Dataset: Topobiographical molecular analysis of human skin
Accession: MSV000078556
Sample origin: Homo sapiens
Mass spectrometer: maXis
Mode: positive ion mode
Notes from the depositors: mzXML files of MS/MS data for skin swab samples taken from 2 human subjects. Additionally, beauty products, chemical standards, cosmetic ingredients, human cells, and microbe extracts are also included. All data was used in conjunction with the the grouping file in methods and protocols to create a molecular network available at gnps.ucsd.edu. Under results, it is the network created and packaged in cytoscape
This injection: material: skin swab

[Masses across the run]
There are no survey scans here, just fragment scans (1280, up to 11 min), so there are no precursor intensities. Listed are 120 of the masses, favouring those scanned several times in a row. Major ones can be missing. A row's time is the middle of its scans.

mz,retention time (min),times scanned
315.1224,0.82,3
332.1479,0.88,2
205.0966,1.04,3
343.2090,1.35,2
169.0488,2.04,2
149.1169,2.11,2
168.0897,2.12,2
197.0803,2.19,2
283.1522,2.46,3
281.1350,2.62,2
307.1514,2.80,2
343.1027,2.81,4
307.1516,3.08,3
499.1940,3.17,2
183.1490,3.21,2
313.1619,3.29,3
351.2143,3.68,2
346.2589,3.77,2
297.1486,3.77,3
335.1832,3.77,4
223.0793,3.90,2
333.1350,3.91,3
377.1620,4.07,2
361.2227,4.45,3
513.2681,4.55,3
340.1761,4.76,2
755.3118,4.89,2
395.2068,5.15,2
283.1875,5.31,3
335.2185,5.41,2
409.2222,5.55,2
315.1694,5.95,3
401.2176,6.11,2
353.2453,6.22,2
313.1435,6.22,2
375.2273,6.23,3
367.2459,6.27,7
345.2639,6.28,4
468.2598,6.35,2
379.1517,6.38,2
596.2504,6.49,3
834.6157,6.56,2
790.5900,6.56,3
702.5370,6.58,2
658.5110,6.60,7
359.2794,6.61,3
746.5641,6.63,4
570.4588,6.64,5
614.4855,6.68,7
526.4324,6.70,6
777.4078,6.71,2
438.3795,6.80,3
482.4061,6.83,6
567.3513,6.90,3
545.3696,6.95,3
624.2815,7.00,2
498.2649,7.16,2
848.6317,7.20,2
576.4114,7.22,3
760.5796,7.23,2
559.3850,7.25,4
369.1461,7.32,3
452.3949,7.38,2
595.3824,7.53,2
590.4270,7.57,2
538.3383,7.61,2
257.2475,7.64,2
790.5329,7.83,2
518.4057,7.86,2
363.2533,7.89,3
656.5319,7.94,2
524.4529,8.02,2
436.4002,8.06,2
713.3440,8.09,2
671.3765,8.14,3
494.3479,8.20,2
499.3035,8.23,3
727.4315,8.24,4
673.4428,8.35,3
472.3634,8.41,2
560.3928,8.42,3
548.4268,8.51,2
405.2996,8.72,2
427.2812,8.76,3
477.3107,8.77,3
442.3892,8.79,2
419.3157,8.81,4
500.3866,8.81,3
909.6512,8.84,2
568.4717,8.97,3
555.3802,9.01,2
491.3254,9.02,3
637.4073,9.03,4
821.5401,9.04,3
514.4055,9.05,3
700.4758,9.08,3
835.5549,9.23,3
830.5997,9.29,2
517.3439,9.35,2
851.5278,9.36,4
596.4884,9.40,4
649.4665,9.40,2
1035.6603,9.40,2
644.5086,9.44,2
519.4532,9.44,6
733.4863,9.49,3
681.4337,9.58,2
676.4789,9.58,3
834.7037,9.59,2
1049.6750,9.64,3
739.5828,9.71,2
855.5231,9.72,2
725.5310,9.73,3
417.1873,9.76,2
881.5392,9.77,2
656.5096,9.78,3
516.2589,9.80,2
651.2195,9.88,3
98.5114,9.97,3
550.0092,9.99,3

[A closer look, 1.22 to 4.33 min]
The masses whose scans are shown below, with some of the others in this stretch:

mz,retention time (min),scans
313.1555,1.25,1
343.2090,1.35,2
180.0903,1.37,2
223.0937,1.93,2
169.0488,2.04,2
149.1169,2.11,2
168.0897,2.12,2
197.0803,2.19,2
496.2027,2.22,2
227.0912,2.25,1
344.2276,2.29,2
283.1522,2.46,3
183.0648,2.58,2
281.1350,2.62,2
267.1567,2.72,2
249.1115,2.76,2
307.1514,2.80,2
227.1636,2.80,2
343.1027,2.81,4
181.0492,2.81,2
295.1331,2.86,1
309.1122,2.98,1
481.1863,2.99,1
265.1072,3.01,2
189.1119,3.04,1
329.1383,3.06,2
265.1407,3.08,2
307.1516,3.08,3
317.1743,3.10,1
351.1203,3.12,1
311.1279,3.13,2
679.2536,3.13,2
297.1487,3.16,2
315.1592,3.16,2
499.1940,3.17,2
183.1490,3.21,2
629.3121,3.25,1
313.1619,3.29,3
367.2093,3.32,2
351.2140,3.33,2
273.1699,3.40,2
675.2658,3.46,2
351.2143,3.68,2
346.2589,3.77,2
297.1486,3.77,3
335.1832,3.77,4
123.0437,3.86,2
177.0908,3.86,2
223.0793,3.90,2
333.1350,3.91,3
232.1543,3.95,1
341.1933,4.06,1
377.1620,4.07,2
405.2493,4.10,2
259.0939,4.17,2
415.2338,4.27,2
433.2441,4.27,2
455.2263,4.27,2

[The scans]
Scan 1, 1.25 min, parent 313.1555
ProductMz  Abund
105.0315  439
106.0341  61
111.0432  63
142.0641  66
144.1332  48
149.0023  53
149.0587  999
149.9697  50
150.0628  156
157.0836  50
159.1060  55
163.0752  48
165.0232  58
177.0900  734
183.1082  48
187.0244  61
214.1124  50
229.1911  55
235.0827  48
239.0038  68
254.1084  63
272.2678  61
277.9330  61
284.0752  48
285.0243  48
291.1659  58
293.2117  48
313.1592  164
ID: Tentative composition C18H21N2O3+.
Assigned peaks:
- 105.0315: C7H5O+
- 111.0432: C6H7O2+
- 142.0641: C10H8N+
- 149.0587: C9H9O2+
- 157.0836: C8H13O3+
- 163.0752: C10H11O2+
- 177.0900: C11H13O2+
- 235.0827: C15H11N2O+

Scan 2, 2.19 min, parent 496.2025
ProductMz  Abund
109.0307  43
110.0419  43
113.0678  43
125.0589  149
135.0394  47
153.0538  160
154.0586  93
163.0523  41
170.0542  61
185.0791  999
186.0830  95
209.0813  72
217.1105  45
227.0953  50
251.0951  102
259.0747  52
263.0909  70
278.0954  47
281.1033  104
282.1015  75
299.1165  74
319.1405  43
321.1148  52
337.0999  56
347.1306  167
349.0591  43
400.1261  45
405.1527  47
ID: Ion C20H34NO13+, likely [M+NH4]+ of C20H30O13; structure open.
Assigned peaks:
- 125.0589: C7H9O2+
- 153.0538: C8H9O3+
- 163.0523: C13H7+
- 185.0791: C9H13O4+
- 209.0813: C11H13O4+
- 259.0747: C18H11O2+
- 263.0909: C14H15O5+
- 321.1148: C13H21O9+
- 347.1306: C15H23O9+
- 400.1261: C17H22NO10+

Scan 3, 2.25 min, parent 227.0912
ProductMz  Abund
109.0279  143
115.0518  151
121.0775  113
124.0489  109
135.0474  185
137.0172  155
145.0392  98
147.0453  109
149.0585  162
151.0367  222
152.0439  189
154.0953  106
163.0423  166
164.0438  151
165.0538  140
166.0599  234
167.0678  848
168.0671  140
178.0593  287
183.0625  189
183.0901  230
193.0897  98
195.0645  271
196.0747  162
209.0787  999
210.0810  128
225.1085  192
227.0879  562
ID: Tentative composition C11H15O5+.
Assigned peaks:
- 109.0279: C6H5O2+
- 115.0518: C9H7+
- 149.0585: C9H9O2+
- 151.0367: C8H7O3+
- 165.0538: C9H9O3+
- 167.0678: C9H11O3+
- 183.0625: C9H11O4+
- 195.0645: C10H11O4+
- 209.0787: C11H13O4+
- 227.0879: C11H15O5+ (precursor)

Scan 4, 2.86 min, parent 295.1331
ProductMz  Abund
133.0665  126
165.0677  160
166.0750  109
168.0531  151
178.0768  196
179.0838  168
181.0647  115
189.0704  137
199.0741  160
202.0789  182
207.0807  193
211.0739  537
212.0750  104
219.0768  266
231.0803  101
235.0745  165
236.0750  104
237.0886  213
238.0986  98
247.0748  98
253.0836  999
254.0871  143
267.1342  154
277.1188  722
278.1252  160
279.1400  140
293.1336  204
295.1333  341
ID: Tentative composition C19H19O3+.
Assigned peaks:
- 165.0677: C13H9+
- 179.0838: C14H11+
- 181.0647: C13H9O+
- 189.0704: C15H9+
- 199.0741: C13H11O2+
- 207.0807: C15H11O+
- 211.0739: C14H11O2+
- 219.0768: C16H11O+
- 231.0803: C17H11O+
- 235.0745: C16H11O2+
- 237.0886: C16H13O2+
- 247.0748: C17H11O2+
- 253.0836: C16H13O3+
- 267.1342: C18H19O2+
- 277.1188: C19H17O2+
- 295.1333: C19H19O3+ (precursor)

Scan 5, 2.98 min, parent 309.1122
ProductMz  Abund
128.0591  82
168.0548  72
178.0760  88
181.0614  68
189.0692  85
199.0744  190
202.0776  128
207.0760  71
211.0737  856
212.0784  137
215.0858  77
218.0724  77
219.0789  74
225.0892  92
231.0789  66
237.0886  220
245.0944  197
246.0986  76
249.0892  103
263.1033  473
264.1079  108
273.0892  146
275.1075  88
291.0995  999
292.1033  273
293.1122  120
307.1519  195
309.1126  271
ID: Composition C19H17O4+; not identified further.
Assigned peaks:
- 189.0692: C15H9+
- 199.0744: C13H11O2+
- 211.0737: C14H11O2+
- 215.0858: C17H11+
- 219.0789: C16H11O+
- 225.0892: C15H13O2+
- 231.0789: C17H11O+
- 237.0886: C16H13O2+
- 245.0944: C18H13O+
- 249.0892: C17H13O2+
- 263.1033: C18H15O2+
- 273.0892: C19H13O2+
- 291.0995: C19H15O3+
- 309.1126: C19H17O4+ (precursor)

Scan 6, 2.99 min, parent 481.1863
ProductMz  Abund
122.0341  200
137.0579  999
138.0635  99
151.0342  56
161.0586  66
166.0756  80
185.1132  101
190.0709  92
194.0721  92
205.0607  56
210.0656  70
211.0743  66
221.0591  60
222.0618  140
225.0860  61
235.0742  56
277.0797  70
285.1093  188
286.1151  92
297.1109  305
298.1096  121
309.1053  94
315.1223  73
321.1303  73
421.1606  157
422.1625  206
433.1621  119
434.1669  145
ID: Tentative composition C27H29O8+. A better scan would help confirm this.
Assigned peaks:
- 137.0579: C8H9O2+
- 161.0586: C10H9O2+
- 211.0743: C14H11O2+
- 221.0591: C15H9O2+
- 235.0742: C16H11O2+
- 285.1093: C17H17O4+
- 297.1109: C18H17O4+
- 315.1223: C18H19O5+
- 321.1303: C17H21O6+
- 421.1606: C25H25O6+
- 433.1621: C26H25O6+

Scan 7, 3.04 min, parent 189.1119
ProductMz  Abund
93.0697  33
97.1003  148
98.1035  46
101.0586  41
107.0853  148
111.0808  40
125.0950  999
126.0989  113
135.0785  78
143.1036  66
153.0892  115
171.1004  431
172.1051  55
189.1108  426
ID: Ion C9H17O4+, likely [M+H]+ of C9H16O4; structure open.
Assigned peaks:
- 97.1003: C7H13+
- 101.0586: C5H9O2+
- 107.0853: C8H11+
- 125.0950: C8H13O+
- 135.0785: C9H11O+
- 153.0892: C9H13O2+
- 171.1004: C9H15O3+
- 189.1108: C9H17O4+ (precursor)

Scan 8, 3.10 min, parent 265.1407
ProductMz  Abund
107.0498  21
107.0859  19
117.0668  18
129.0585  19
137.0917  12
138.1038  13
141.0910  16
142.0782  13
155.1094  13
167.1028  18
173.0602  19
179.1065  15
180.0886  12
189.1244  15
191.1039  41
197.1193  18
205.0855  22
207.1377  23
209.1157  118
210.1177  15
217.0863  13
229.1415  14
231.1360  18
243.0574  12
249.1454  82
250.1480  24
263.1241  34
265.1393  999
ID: Tentative composition C15H21O4+. A better scan would help confirm this.
Assigned peaks:
- 107.0498: C7H7O+
- 107.0859: C8H11+
- 141.0910: C8H13O2+
- 179.1065: C11H15O2+
- 189.1244: C13H17O+
- 191.1039: C12H15O2+
- 205.0855: C12H13O3+
- 207.1377: C13H19O2+
- 209.1157: C12H17O3+
- 217.0863: C13H13O3+
- 265.1393: C15H21O4+ (precursor)

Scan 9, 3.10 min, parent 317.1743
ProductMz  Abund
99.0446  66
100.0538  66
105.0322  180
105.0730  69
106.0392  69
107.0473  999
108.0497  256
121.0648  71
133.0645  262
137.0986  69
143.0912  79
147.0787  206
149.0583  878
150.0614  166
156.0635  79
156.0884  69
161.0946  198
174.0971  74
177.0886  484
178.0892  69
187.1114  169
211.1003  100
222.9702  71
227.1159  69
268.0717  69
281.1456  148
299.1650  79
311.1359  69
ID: Composition C19H25O4+; not identified further.
Assigned peaks:
- 99.0446: C5H7O2+
- 105.0322: C7H5O+
- 107.0473: C7H7O+
- 121.0648: C8H9O+
- 133.0645: C9H9O+
- 147.0787: C10H11O+
- 149.0583: C9H9O2+
- 161.0946: C11H13O+
- 177.0886: C11H13O2+
- 187.1114: C13H15O+
- 299.1650: C19H23O3+

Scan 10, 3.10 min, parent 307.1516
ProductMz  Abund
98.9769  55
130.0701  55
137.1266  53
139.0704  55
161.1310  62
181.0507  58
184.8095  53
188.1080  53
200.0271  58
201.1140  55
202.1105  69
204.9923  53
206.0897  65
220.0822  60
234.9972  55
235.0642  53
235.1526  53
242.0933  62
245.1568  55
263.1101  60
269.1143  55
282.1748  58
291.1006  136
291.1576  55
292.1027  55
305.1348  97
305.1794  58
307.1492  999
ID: Tentative composition C15H24NaO5+. Another ion of the same compound would help confirm this.

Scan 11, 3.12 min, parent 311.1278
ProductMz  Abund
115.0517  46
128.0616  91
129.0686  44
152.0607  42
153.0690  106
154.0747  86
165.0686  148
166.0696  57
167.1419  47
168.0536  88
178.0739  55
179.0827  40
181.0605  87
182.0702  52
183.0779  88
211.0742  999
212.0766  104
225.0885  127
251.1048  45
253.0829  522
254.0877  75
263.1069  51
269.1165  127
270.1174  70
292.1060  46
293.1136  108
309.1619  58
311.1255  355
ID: Tentative composition C19H19O4+.
Assigned peaks:
- 115.0517: C9H7+
- 129.0686: C10H9+
- 153.0690: C12H9+
- 165.0686: C13H9+
- 183.0779: C13H11O+
- 211.0742: C14H11O2+
- 225.0885: C15H13O2+
- 251.1048: C17H15O2+
- 253.0829: C16H13O3+
- 263.1069: C18H15O2+
- 269.1165: C17H17O3+
- 293.1136: C19H17O3+
- 311.1255: C19H19O4+ (precursor)

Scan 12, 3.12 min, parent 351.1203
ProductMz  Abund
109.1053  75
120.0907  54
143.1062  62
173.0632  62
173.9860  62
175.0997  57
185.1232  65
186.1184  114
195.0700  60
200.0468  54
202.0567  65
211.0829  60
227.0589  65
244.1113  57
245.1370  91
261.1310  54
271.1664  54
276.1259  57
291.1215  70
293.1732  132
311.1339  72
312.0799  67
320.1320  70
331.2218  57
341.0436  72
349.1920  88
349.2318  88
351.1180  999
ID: Composition C19H20NaO5+; not identified further. Another ion of the same compound would help confirm this.

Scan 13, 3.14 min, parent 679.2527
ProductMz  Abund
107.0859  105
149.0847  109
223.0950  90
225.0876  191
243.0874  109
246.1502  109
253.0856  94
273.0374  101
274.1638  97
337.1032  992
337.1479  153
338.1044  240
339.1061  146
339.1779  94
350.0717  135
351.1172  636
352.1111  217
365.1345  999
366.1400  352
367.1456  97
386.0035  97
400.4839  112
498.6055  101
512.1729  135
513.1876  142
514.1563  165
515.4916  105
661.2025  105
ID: Ion C38H40NaO10+, likely [2M+Na]+ of C19H20O5; structure open. Another ion of the same compound would help confirm this.
Assigned peaks:
- 107.0859: C8H11+
- 243.0874: C11H15O6+
- 253.0856: C16H13O3+

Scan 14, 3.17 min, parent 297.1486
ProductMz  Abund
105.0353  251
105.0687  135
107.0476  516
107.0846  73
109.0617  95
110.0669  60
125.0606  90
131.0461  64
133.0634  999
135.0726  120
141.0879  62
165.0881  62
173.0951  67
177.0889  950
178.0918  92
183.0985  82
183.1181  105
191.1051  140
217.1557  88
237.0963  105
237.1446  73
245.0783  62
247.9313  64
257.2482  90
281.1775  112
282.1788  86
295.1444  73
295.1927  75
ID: Tentative composition C19H21O3+. May be an in-source fragment.
Assigned peaks:
- 105.0687: C8H9+
- 107.0476: C7H7O+
- 107.0846: C8H11+
- 125.0606: C7H9O2+
- 133.0634: C9H9O+
- 165.0881: C10H13O2+
- 173.0951: C12H13O+
- 177.0889: C11H13O2+
- 183.0985: C10H15O3+
- 191.1051: C12H15O2+

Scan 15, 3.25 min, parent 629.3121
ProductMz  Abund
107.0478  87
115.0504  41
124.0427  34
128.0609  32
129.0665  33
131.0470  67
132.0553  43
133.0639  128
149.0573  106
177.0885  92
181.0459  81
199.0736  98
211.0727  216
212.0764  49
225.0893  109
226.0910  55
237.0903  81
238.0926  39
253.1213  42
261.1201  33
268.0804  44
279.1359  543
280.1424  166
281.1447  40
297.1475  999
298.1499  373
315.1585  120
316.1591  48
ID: Composition C38H45O8+; not identified further.
Assigned peaks:
- 107.0478: C7H7O+
- 131.0470: C9H7O+
- 133.0639: C9H9O+
- 149.0573: C9H9O2+
- 177.0885: C11H13O2+
- 199.0736: C13H11O2+
- 211.0727: C14H11O2+
- 225.0893: C15H13O2+
- 237.0903: C16H13O2+
- 253.1213: C17H17O2+
- 279.1359: C19H19O2+
- 297.1475: C19H21O3+
- 315.1585: C19H23O4+

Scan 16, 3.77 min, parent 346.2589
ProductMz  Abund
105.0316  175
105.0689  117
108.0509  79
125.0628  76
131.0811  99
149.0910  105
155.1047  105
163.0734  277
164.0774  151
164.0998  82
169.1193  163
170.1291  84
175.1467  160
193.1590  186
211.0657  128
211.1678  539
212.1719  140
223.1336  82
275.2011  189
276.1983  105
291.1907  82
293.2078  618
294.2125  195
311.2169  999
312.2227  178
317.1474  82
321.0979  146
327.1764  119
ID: Ion C18H36NO5+, likely [M+NH4]+ of C18H32O5; structure open.
Assigned peaks:
- 105.0316: C7H5O+
- 105.0689: C8H9+
- 155.1047: C9H15O2+
- 163.0734: C10H11O2+
- 175.1467: C13H19+
- 211.1678: C13H23O2+
- 275.2011: C18H27O2+
- 293.2078: C18H29O3+
- 311.2169: C18H31O4+

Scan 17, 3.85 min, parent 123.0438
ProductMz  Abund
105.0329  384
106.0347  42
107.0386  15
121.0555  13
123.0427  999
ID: Ion C7H7O2+, likely [M+H]+ of C7H6O2; structure open.
Assigned peaks:
- 105.0329: C7H5O+
- 123.0427: C7H7O2+ (precursor)

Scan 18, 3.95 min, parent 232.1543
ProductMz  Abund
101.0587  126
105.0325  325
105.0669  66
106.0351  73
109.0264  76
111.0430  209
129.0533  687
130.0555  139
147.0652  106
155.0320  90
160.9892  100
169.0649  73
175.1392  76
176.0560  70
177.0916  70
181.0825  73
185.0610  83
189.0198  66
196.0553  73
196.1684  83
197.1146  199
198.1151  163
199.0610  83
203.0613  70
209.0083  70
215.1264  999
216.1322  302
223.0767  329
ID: Composition C11H22NO4+; not identified further.
Assigned peaks:
- 101.0587: C5H9O2+
- 105.0325: C7H5O+
- 109.0264: C6H5O2+
- 111.0430: C6H7O2+
- 129.0533: C6H9O3+
- 147.0652: C6H11O4+
- 197.1146: C11H17O3+
- 215.1264: C11H19O4+

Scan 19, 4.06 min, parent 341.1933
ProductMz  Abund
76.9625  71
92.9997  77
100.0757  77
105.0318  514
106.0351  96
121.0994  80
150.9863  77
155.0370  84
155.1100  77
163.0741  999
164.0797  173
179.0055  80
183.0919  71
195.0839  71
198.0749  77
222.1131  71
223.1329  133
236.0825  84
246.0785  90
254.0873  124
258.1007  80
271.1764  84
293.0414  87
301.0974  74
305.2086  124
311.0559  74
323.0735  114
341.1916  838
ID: Ion C16H30NaO6+, likely [M+Na]+ of C16H30O6; structure open. Likely class: Fatty Acyls. Another ion of the same compound would help confirm this.
Assigned peaks:
- 163.0741: C10H11O2+
- 195.0839: C7H15O6+
- 223.1329: C13H19O3+
- 341.1916: C16H30NaO6+ (precursor)

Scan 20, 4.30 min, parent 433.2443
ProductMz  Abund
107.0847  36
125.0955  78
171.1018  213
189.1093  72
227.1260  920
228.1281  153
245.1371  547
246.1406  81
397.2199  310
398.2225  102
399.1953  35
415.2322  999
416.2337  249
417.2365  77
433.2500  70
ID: Tentative composition C21H37O9+.
Assigned peaks:
- 125.0955: C8H13O+
- 171.1018: C9H15O3+
- 189.1093: C9H17O4+
- 227.1260: C12H19O4+
- 245.1371: C12H21O5+
- 397.2199: C21H33O7+
- 415.2322: C21H35O8+

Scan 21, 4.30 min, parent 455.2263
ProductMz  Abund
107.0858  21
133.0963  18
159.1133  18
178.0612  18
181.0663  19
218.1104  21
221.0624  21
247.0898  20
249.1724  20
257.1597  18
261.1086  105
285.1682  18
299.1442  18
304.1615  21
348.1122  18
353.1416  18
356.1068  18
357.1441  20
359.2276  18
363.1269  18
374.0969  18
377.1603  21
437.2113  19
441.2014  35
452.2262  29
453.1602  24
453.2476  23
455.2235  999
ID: Tentative composition C21H36NaO9+.
Assigned peaks:
- 107.0858: C8H11+
- 247.0898: C12H16NaO4+
- 261.1086: C13H18NaO4+
- 437.2113: C21H34NaO8+
- 455.2235: C21H36NaO9+ (precursor)

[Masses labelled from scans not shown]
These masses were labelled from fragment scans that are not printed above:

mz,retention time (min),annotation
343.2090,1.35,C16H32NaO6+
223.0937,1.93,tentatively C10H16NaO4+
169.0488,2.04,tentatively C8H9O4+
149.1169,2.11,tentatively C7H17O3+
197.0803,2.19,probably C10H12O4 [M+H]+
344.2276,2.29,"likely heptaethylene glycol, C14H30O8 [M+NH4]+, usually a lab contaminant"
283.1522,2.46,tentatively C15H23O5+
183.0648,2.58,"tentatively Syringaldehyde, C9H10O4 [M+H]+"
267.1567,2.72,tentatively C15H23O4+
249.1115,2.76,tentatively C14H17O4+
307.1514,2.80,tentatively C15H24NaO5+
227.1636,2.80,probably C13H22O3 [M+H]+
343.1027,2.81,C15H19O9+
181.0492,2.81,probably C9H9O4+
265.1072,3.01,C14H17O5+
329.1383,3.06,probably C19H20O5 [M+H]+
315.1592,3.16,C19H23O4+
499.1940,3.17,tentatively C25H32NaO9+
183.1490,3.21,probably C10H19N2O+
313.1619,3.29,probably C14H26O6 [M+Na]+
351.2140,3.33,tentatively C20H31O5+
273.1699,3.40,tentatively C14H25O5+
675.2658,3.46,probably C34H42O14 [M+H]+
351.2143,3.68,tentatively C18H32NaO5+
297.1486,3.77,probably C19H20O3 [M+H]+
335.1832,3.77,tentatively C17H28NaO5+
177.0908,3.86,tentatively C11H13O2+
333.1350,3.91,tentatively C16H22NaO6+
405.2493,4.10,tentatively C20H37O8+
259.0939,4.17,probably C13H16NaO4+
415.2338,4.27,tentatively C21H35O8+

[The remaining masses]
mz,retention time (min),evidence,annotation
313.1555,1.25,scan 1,tentatively C18H21N2O3+
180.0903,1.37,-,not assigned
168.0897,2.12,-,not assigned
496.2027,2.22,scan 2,probably C20H30O13 [M+NH4]+
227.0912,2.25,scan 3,tentatively C11H15O5+
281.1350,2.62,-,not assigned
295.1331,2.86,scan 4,tentatively C19H19O3+
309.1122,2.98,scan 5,C19H17O4+
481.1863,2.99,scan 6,tentatively C27H29O8+
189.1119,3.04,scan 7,probably C9H16O4 [M+H]+
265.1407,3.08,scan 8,tentatively C15H21O4+
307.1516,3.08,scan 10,tentatively C15H24NaO5+
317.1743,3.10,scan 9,C19H25O4+
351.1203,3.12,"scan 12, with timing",probably [M+Na]+ of the molecule that gives 329.1383 (C19H20O5)
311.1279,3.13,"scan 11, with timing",probably [M+H-H2O]+ of the molecule that gives 329.1383 (C19H20O5)
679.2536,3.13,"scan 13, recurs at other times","probably C19H20O5 [2M+Na]+ (perhaps background, or a peak's tail)"
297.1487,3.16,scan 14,tentatively C19H21O3+
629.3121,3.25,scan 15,C38H45O8+
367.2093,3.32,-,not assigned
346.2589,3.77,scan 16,probably C18H32O5 [M+NH4]+
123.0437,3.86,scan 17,probably C7H6O2 [M+H]+
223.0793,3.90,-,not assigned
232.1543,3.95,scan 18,C11H22NO4+
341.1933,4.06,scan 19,probably C16H30O6 [M+Na]+
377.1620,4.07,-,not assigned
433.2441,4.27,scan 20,tentatively C21H37O9+
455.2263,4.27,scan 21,tentatively C21H36NaO9+

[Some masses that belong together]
- At 3.06 min, 3 masses probably come from one molecule, C19H20O5: 329.1383 [M+H]+, 351.1203 [M+Na]+ and 311.1279 [M+H-H2O]+.